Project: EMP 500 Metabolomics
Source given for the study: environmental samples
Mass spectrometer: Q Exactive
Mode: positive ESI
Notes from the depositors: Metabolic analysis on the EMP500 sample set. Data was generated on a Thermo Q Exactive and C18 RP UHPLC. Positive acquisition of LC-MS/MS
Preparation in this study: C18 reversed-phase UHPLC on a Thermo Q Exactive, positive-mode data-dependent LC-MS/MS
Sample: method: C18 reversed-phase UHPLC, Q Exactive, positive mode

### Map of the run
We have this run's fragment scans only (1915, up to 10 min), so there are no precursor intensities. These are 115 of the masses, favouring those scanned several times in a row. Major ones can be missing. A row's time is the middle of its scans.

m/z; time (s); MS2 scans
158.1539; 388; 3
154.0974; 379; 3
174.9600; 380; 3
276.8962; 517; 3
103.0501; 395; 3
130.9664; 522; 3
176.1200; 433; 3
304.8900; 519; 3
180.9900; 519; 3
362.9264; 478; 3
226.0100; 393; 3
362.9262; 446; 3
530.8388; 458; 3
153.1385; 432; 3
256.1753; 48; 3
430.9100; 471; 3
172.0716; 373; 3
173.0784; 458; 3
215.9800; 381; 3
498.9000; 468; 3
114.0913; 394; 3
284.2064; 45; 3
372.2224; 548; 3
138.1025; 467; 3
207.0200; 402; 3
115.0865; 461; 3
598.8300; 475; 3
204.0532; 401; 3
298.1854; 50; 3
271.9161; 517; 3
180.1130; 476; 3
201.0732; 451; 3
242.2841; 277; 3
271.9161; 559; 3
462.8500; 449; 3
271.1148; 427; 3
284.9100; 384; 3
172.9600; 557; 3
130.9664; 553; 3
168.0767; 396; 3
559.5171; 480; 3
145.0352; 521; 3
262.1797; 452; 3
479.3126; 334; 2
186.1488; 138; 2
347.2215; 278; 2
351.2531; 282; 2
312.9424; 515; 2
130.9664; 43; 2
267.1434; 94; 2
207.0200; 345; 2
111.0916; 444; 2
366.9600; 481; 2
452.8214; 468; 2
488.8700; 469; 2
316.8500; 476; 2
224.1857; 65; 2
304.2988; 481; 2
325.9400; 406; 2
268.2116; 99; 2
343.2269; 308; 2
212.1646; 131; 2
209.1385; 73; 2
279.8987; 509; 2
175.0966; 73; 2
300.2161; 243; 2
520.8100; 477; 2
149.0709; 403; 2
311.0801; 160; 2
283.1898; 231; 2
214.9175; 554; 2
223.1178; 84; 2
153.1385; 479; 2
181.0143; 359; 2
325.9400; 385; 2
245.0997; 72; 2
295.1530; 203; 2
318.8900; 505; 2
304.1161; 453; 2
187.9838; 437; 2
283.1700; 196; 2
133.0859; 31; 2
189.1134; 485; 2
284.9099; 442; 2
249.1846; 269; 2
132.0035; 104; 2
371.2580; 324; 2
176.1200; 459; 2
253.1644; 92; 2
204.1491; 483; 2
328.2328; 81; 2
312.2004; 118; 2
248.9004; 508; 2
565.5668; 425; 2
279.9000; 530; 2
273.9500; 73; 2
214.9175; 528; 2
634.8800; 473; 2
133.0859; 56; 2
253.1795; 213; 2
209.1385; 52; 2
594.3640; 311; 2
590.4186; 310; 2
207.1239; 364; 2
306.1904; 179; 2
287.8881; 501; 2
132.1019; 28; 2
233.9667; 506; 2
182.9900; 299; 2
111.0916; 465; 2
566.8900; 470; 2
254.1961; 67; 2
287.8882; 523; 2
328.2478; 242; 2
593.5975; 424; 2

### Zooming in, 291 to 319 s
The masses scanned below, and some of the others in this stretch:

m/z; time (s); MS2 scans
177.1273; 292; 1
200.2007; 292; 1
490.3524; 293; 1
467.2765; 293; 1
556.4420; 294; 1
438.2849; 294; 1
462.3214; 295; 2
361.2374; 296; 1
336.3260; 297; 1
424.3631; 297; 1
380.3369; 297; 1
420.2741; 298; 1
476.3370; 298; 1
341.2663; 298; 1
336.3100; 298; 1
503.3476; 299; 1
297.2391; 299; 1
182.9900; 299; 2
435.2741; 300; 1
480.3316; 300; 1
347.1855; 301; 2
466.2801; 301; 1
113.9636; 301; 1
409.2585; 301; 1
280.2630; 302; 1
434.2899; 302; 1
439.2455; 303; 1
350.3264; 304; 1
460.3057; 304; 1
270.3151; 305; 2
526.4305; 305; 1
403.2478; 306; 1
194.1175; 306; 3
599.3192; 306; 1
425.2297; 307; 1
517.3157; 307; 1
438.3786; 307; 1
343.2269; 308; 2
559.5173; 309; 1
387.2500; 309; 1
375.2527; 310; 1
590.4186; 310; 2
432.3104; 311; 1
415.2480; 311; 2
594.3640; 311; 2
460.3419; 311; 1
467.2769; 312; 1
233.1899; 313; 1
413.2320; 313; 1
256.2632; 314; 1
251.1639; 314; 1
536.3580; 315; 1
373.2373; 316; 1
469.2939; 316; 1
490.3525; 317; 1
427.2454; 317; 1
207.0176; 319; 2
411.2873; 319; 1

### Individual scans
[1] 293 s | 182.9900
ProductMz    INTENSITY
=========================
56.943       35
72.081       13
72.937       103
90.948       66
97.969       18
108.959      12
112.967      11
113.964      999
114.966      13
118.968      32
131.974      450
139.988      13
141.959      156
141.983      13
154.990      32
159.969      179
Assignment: Reads as inorganic or metal-containing ion. (p = 0.80)

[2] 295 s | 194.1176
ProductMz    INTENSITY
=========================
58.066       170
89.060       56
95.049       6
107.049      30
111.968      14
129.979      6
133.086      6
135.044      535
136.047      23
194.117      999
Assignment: Ion C11H16NO2+, likely [M]+ of C11H16NO2; structure open. (p = 0.88).
Structure candidates for C11H16NO2 [M]+, most likely first: (4-carboxyphenyl)methyl-trimethylazanium, C[N+](C)(C)Cc1ccc(C(=O)O)cc1: 57%; (3-carboxyphenyl)methyl-trimethylazanium, C[N+](C)(C)Cc1cccc(C(=O)O)c1: 6%; not listed: 37%
Fragment ions: m/z 58.066 C3H8N+ (C8H8O2 lost); m/z 107.049 C7H7O+ (C4H9NO lost); m/z 135.044 C8H7O2+ (C3H9N lost); m/z 194.117 C11H16NO2+ (precursor)

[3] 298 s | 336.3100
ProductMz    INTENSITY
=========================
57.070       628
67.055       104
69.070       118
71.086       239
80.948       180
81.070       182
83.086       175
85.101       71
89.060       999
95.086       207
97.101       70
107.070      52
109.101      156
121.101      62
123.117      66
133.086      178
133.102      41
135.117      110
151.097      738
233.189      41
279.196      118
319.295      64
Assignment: [M+NH4]+ of C18H38O4; probably Triethylene Glycol Monododecyl Ether, CCCCCCCCCCCCOCCOCCOCCO or a near isomer. (p = 0.75). Likely class: Organooxygen compounds.
Fragment ions: m/z 57.070 C4H9+; m/z 67.055 C5H7+; m/z 69.070 C5H9+; m/z 71.086 C5H11+; m/z 81.070 C6H9+; m/z 83.086 C6H11+; m/z 85.101 C6H13+; m/z 95.086 C7H11+; m/z 97.101 C7H13+; m/z 107.070 C4H11O3+; m/z 109.101 C8H13+; m/z 121.101 C9H13+; m/z 123.117 C9H15+; m/z 133.102 C10H13+; m/z 135.117 C10H15+; m/z 151.097 C6H15O4+ (C12H27N lost)

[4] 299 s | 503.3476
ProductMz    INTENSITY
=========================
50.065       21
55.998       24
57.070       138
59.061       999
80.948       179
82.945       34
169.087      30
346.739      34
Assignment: Best ion formula, uncertain: C29H47N2O5+. This ion alone may not settle the call. (p = 0.62).
Fragment ions: m/z 57.070 C4H9+; m/z 59.061 C2H7N2+

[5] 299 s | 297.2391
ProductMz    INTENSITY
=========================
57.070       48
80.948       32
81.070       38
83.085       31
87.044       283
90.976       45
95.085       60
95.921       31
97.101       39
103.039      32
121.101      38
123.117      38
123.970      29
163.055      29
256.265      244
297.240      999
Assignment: Ion C16H34NaO3+, likely [M+Na]+ of C16H34O3; structure open. (p = 0.87). Likely class: Organooxygen compounds. This ion alone may not settle the call.
Fragment ions: m/z 57.070 C4H9+; m/z 81.070 C6H9+; m/z 83.085 C6H11+; m/z 87.044 C4H7O2+; m/z 95.085 C7H11+; m/z 97.101 C7H13+; m/z 121.101 C9H13+; m/z 123.117 C9H15+; m/z 297.240 C16H34NaO3+ (precursor)

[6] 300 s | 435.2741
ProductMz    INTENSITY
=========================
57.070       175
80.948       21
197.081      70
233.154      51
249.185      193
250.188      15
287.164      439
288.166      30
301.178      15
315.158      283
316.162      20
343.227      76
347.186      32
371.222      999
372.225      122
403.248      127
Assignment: Ion C25H39O6+, likely [M+H]+ of C25H38O6; structure open. (p = 0.89).
Fragment ions: m/z 57.070 C4H9+; m/z 197.081 C10H13O4+; m/z 233.154 C15H21O2+; m/z 249.185 C16H25O2+ (C9H14O4 lost); m/z 287.164 C18H23O3+ (C7H16O3 lost); m/z 343.227 C22H31O3+ (C3H8O3 lost); m/z 371.222 C23H31O4+; m/z 403.248 C24H35O5+ (CH4O lost)

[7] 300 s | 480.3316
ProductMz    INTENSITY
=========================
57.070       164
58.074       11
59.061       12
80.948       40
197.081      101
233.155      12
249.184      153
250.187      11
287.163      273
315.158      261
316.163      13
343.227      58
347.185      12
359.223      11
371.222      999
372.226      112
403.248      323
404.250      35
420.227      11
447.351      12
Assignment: Composition C27H46NO6+; not identified further. A better scan would help confirm this. Much of the strong signal is not assigned to this ion.

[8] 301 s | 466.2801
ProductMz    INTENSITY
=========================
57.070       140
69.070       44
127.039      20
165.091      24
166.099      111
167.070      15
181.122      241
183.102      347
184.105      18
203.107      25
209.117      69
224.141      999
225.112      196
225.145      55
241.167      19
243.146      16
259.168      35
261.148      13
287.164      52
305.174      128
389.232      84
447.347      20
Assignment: Ion C25H40NO7+, likely [M+NH4]+ of C25H36O7; structure open. (p = 0.78).
Fragment ions: m/z 57.070 C4H9+; m/z 69.070 C5H9+; m/z 166.099 C10H14O2+•; m/z 181.122 C11H17O2+; m/z 183.102 C10H15O3+; m/z 209.117 C12H17O3+; m/z 224.141 C13H20O3+•; m/z 225.112 C12H17O4+; m/z 287.164 C18H23O3+ (C7H17NO4 lost); m/z 305.174 C18H25O4+ (C7H15NO3 lost); m/z 389.232 C23H33O5+ (C2H7NO2 lost)

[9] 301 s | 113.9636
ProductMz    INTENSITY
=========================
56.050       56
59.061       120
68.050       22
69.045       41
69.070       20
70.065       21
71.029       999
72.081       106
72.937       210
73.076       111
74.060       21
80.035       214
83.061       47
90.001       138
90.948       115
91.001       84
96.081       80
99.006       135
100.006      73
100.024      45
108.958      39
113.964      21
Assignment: Formula: undetermined. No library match.

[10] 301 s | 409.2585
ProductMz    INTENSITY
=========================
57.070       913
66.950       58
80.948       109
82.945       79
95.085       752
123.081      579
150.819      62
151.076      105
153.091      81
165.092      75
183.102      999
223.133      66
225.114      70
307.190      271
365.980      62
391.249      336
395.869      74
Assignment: Best ion formula, uncertain: C23H37O6+. (p = 0.77).
Fragment ions: m/z 57.070 C4H9+; m/z 95.085 C7H11+; m/z 123.081 C8H11O+; m/z 151.076 C9H11O2+; m/z 153.091 C9H13O2+; m/z 165.092 C10H13O2+; m/z 183.102 C10H15O3+; m/z 223.133 C13H19O3+ (C10H18O3 lost); m/z 307.190 C18H27O4+ (C5H10O2 lost); m/z 391.249 C23H35O5+ (H2O lost)

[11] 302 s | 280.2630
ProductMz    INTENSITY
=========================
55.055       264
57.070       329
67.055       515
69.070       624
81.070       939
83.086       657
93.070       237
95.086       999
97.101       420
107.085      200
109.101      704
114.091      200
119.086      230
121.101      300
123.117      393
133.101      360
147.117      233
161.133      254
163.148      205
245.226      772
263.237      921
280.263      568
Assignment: Tentatively the lipid FA 18:2 amide (C18H33NO, [M+H]+). (p = 0.66).
Fragment ions: m/z 55.055 C4H7+; m/z 57.070 C4H9+; m/z 67.055 C5H7+; m/z 69.070 C5H9+; m/z 81.070 C6H9+ (C12H25NO lost); m/z 83.086 C6H11+ (C12H23NO lost); m/z 93.070 C7H9+ (C11H25NO lost); m/z 95.086 C7H11+ (C11H23NO lost); m/z 97.101 C7H13+ (C11H21NO lost); m/z 107.085 C8H11+ (C10H23NO lost); m/z 109.101 C8H13+ (C10H21NO lost); m/z 114.091 C6H12NO+ (C12H22 lost); m/z 119.086 C9H11+; m/z 121.101 C9H13+ (C9H21NO lost); m/z 123.117 C9H15+ (C9H19NO lost); m/z 133.101 C10H13+; m/z 147.117 C11H15+; m/z 163.148 C12H19+ (C6H15NO lost); m/z 245.226 C18H29+ (H2O + NH3 lost); m/z 263.237 C18H31O+ (NH3 lost); m/z 280.263 C18H34NO+ (precursor)

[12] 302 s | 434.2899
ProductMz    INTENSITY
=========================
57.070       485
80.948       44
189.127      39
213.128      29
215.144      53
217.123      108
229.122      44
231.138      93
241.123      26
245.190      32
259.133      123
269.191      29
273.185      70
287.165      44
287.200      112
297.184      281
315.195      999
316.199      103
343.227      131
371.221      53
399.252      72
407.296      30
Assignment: Ion C25H40NO5+, likely [M+NH4]+ of C25H36O5; structure open. (p = 0.98).
Fragment ions: m/z 57.070 C4H9+; m/z 215.144 C15H19O+; m/z 217.123 C14H17O2+; m/z 229.122 C15H17O2+; m/z 231.138 C15H19O2+; m/z 259.133 C16H19O3+ (C9H21NO2 lost); m/z 273.185 C18H25O2+ (C7H15NO3 lost); m/z 287.165 C18H23O3+ (C7H17NO2 lost); m/z 287.200 C19H27O2+ (C6H13NO3 lost); m/z 315.195 C20H27O3+ (C5H13NO2 lost); m/z 343.227 C22H31O3+ (C3H9NO2 lost); m/z 371.221 C23H31O4+; m/z 399.252 C25H35O4+ (H2O + NH3 lost)

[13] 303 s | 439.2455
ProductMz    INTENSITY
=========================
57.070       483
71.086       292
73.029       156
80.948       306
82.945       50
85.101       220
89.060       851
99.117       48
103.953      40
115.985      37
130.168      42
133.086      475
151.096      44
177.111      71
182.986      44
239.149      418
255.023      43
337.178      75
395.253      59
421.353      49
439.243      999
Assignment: Elutes with scan 12, and together they fit one molecule, C25H36O5, as [M+NH4]+ there and [M+Na]+ here. Without that clue: Formula candidates: C20H40O8P+, score 0.56. The first would be C20H39O8P as [M+H]+. Assuming C20H40O8P+: fragments: 337.178 C15H30O6P+, 177.111 C8H17O4+, 151.096 C6H15O4+, 133.086 C6H13O3+, 99.117 C7H15+, 89.060 C4H9O2+, 85.101 C6H13+, 73.029 C3H5O2+, 71.086 C5H11+, 57.070 C4H9+. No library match.

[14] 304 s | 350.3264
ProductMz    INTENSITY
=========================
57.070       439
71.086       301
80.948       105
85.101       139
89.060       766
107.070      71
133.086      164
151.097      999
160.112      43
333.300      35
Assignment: [M+NH4]+ of C19H40O4; a weak lead is 2-[2-(2-tridecoxyethoxy)ethoxy]ethanol, CCCCCCCCCCCCCOCCOCCOCCO or something close to it. (p = 0.58). Likely class: Organooxygen compounds.
Fragment ions: m/z 57.070 C4H9+; m/z 71.086 C5H11+; m/z 85.101 C6H13+; m/z 107.070 C4H11O3+; m/z 151.097 C6H15O4+ (C13H29N lost)

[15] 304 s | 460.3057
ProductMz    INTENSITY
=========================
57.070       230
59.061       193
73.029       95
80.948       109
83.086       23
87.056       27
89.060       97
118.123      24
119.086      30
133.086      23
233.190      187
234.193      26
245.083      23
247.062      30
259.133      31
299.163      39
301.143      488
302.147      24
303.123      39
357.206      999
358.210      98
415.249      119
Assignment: Ion C27H42NO5+, likely [M+NH4]+ of C27H38O5; structure open. (p = 0.84).
Fragment ions: m/z 57.070 C4H9+; m/z 73.029 C3H5O2+; m/z 233.190 C16H25O+; m/z 301.143 C18H21O4+ (C9H21NO lost); m/z 357.206 C22H29O4+ (C5H13NO lost); m/z 415.249 C25H35O5+ (C2H7N lost)

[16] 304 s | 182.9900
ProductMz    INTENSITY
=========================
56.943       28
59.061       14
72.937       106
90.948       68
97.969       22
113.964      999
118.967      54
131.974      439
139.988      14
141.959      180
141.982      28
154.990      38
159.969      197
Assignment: Reads as inorganic or metal-containing ion. (p = 0.80)

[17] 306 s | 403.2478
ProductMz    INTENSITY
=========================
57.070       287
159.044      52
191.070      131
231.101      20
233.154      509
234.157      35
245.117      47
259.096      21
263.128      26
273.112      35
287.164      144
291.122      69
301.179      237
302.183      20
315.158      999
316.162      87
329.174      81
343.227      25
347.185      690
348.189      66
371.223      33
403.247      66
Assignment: Ion C24H35O5+, likely [M+H]+ of C24H34O5; structure open. (p = 0.86). Likely class: Benzene and substituted derivatives.
Fragment ions: m/z 57.070 C4H9+; m/z 159.044 C10H7O2+; m/z 191.070 C11H11O3+; m/z 233.154 C15H21O2+ (C9H14O3 lost); m/z 245.117 C15H17O3+ (C9H18O2 lost); m/z 287.164 C18H23O3+ (C6H12O2 lost); m/z 291.122 C16H19O5+ (C8H16 lost); m/z 301.179 C19H25O3+ (C5H10O2 lost); m/z 315.158 C19H23O4+ (C5H12O lost); m/z 329.174 C20H25O4+ (C4H10O lost); m/z 347.185 C20H27O5+ (C4H8 lost); m/z 403.247 C24H35O5+ (precursor)

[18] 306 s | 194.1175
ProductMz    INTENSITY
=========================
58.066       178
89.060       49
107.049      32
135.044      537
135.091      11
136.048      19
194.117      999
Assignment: Ion C11H16NO2+, likely [M]+ of C11H16NO2; structure open. (p = 0.88).
Structure candidates for C11H16NO2 [M]+, most likely first: (4-carboxyphenyl)methyl-trimethylazanium, C[N+](C)(C)Cc1ccc(C(=O)O)cc1: 57%; (3-carboxyphenyl)methyl-trimethylazanium, C[N+](C)(C)Cc1cccc(C(=O)O)c1: 6%; not listed: 37%
Fragment ions: m/z 58.066 C3H8N+ (C8H8O2 lost); m/z 107.049 C7H7O+ (C4H9NO lost); m/z 135.044 C8H7O2+ (C3H9N lost); m/z 194.117 C11H16NO2+ (precursor)

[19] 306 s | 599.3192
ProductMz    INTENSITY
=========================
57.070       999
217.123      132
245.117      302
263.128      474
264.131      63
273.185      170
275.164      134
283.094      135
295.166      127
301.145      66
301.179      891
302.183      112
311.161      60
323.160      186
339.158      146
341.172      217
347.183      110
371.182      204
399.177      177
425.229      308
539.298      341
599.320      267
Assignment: Ion C32H48NaO9+, likely [M+Na]+ of C32H48O9; structure open. (p = 0.98).
Fragment ions: m/z 57.070 C4H9+; m/z 217.123 C14H17O2+; m/z 245.117 C15H17O3+; m/z 263.128 C15H19O4+; m/z 273.185 C18H25O2+; m/z 275.164 C17H23O3+; m/z 283.094 C15H16NaO4+; m/z 295.166 C18H24NaO2+; m/z 301.145 C18H21O4+; m/z 311.161 C18H24NaO3+; m/z 341.172 C19H26NaO4+; m/z 347.183 C18H28NaO5+; m/z 371.182 C20H28NaO5+; m/z 399.177 C21H28NaO6+; m/z 425.229 C24H34NaO5+ (C8H14O4 lost); m/z 539.298 C30H44NaO7+ (C2H4O2 lost); m/z 599.320 C32H48NaO9+ (precursor)

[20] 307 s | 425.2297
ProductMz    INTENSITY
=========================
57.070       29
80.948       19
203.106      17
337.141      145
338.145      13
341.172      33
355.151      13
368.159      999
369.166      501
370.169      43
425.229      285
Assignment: Comes out with scan 17, and together they fit one molecule, C24H34O5, as [M+H]+ there and [M+Na]+ here. That would make the ion C24H34NaO5+.
Fragment ions: m/z 337.141 C19H22NaO4+ (C5H12O lost); m/z 368.159 C20H25NaO5+•; m/z 369.166 C20H26NaO5+ (C4H8 lost); m/z 425.229 C24H34NaO5+ (precursor)

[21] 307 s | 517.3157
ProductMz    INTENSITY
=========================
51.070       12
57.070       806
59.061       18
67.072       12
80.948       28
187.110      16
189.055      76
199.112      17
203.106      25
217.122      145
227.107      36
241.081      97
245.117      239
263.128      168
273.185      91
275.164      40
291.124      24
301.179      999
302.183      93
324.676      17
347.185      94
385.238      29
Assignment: Composition C30H45O7+; not identified further. This ion alone may not settle the call. (p = 0.92).
Fragment ions: m/z 57.070 C4H9+; m/z 189.055 C11H9O3+; m/z 217.122 C14H17O2+; m/z 245.117 C15H17O3+; m/z 263.128 C15H19O4+; m/z 273.185 C18H25O2+; m/z 301.179 C19H25O3+; m/z 347.185 C20H27O5+ (C10H18O2 lost)

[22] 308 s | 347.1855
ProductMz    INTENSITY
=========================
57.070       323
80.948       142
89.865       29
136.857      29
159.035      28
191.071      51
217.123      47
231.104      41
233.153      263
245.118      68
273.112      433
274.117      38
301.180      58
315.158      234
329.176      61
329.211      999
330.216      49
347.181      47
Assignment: Composition C20H27O5+; not identified further. May be an in-source fragment. (p = 1.00).
Fragment ions: m/z 57.070 C4H9+; m/z 191.071 C11H11O3+ (C9H16O2 lost); m/z 217.123 C14H17O2+ (C6H10O3 lost); m/z 233.153 C15H21O2+ (C5H6O3 lost); m/z 245.118 C15H17O3+ (C5H10O2 lost); m/z 273.112 C16H17O4+ (C4H10O lost); m/z 301.180 C19H25O3+ (CH2O2 lost); m/z 315.158 C19H23O4+ (CH4O lost); m/z 329.176 C20H25O4+ (H2O lost); m/z 347.181 C20H27O5+ (precursor)

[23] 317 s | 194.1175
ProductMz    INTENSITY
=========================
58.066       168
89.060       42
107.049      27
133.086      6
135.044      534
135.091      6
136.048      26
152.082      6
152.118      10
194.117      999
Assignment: [M]+ of C11H16NO2; a weak lead is (4-carboxyphenyl)methyl-trimethylazanium, C[N+](C)(C)Cc1ccc(C(=O)O)cc1 or something close to it. (p = 0.52).
Structure candidates for C11H16NO2 [M]+, most likely first: (4-carboxyphenyl)methyl-trimethylazanium, C[N+](C)(C)Cc1ccc(C(=O)O)cc1: 30%; (3-carboxyphenyl)methyl-trimethylazanium, C[N+](C)(C)Cc1cccc(C(=O)O)c1: 6%; not listed: 64%
Fragment ions: m/z 58.066 C3H8N+ (C8H8O2 lost); m/z 107.049 C7H7O+ (C4H9NO lost); m/z 135.044 C8H7O2+ (C3H9N lost); m/z 194.117 C11H16NO2+ (precursor)

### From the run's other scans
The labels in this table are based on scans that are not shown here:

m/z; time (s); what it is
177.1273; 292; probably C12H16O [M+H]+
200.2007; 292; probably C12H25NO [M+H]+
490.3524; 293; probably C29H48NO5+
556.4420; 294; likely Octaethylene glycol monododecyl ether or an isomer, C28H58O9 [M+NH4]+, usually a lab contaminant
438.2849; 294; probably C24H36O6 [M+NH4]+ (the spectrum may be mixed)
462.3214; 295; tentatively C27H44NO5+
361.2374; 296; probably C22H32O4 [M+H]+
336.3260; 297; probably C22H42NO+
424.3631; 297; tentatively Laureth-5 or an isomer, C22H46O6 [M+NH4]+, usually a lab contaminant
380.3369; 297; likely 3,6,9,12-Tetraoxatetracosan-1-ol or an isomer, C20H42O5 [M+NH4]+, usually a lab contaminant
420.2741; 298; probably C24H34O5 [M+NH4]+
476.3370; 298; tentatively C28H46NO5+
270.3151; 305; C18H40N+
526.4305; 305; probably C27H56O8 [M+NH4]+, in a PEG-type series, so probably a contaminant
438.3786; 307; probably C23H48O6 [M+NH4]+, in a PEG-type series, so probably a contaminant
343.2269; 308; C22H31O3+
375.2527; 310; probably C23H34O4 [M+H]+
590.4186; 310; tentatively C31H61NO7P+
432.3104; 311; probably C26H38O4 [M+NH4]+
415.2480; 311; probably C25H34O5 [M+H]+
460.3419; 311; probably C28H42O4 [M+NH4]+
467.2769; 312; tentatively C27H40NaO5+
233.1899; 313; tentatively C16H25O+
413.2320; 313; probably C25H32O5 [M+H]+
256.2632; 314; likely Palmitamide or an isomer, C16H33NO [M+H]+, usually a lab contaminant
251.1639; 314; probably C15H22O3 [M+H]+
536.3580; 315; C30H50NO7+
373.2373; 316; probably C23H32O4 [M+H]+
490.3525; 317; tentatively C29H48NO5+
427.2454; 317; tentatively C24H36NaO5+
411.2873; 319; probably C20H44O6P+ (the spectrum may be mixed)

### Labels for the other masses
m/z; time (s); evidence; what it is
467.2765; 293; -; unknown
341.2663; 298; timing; probably [M+Na]+ of the molecule that gives 336.3100 (likely Triethylene Glycol Monododecyl Ether or an isomer), usually a lab contaminant
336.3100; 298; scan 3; likely Triethylene Glycol Monododecyl Ether or an isomer, C18H38O4 [M+NH4]+, usually a lab contaminant
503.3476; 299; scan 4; tentatively C29H47N2O5+
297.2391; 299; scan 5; probably C16H34O3 [M+Na]+
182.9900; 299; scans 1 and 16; probably an inorganic or metal-containing ion
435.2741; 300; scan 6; probably C25H38O6 [M+H]+
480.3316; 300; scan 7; probably C27H46NO6+ (the spectrum may be mixed)
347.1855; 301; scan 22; C20H27O5+
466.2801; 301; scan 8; probably C25H36O7 [M+NH4]+
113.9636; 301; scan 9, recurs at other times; unknown (perhaps background, or a peak's tail)
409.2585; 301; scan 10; tentatively C23H37O6+
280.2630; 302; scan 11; tentatively FA 18:2 amide, C18H33NO [M+H]+
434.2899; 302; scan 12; probably C25H36O5 [M+NH4]+
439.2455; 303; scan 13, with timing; probably [M+Na]+ of the molecule that gives 434.2899 (C25H36O5)
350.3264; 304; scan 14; tentatively 2-[2-(2-tridecoxyethoxy)ethoxy]ethanol or an isomer, C19H40O4 [M+NH4]+, usually a lab contaminant
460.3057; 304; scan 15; probably C27H38O5 [M+NH4]+
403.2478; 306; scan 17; probably C24H34O5 [M+H]+
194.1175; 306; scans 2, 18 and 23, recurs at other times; tentatively (4-carboxyphenyl)methyl-trimethylazanium or an isomer, C11H16NO2 [M]+, usually a lab contaminant (perhaps background, or a peak's tail)
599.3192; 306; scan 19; probably C32H48O9 [M+Na]+
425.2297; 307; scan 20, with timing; probably [M+Na]+ of the molecule that gives 403.2478 (C24H34O5)
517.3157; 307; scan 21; probably C30H45O7+
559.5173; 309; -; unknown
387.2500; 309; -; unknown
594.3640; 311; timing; probably [M+NH4]+ of the molecule that gives 599.3192 (C32H48O9)
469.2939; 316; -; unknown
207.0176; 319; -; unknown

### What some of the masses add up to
- At 298 s, 2 masses probably come from one molecule, likely Triethylene Glycol Monododecyl Ether or an isomer (C18H38O4), usually a lab contaminant: 336.3100 [M+NH4]+ and 341.2663 [M+Na]+.
- At 302 s, 2 masses probably come from one molecule, C25H36O5: 434.2899 [M+NH4]+ and 439.2455 [M+Na]+.
- At 306 s, 2 masses probably come from one molecule, C24H34O5: 403.2478 [M+H]+ and 425.2297 [M+Na]+.
- At 306 s, 2 masses probably come from one molecule, C32H48O9: 599.3192 [M+Na]+ and 594.3640 [M+NH4]+.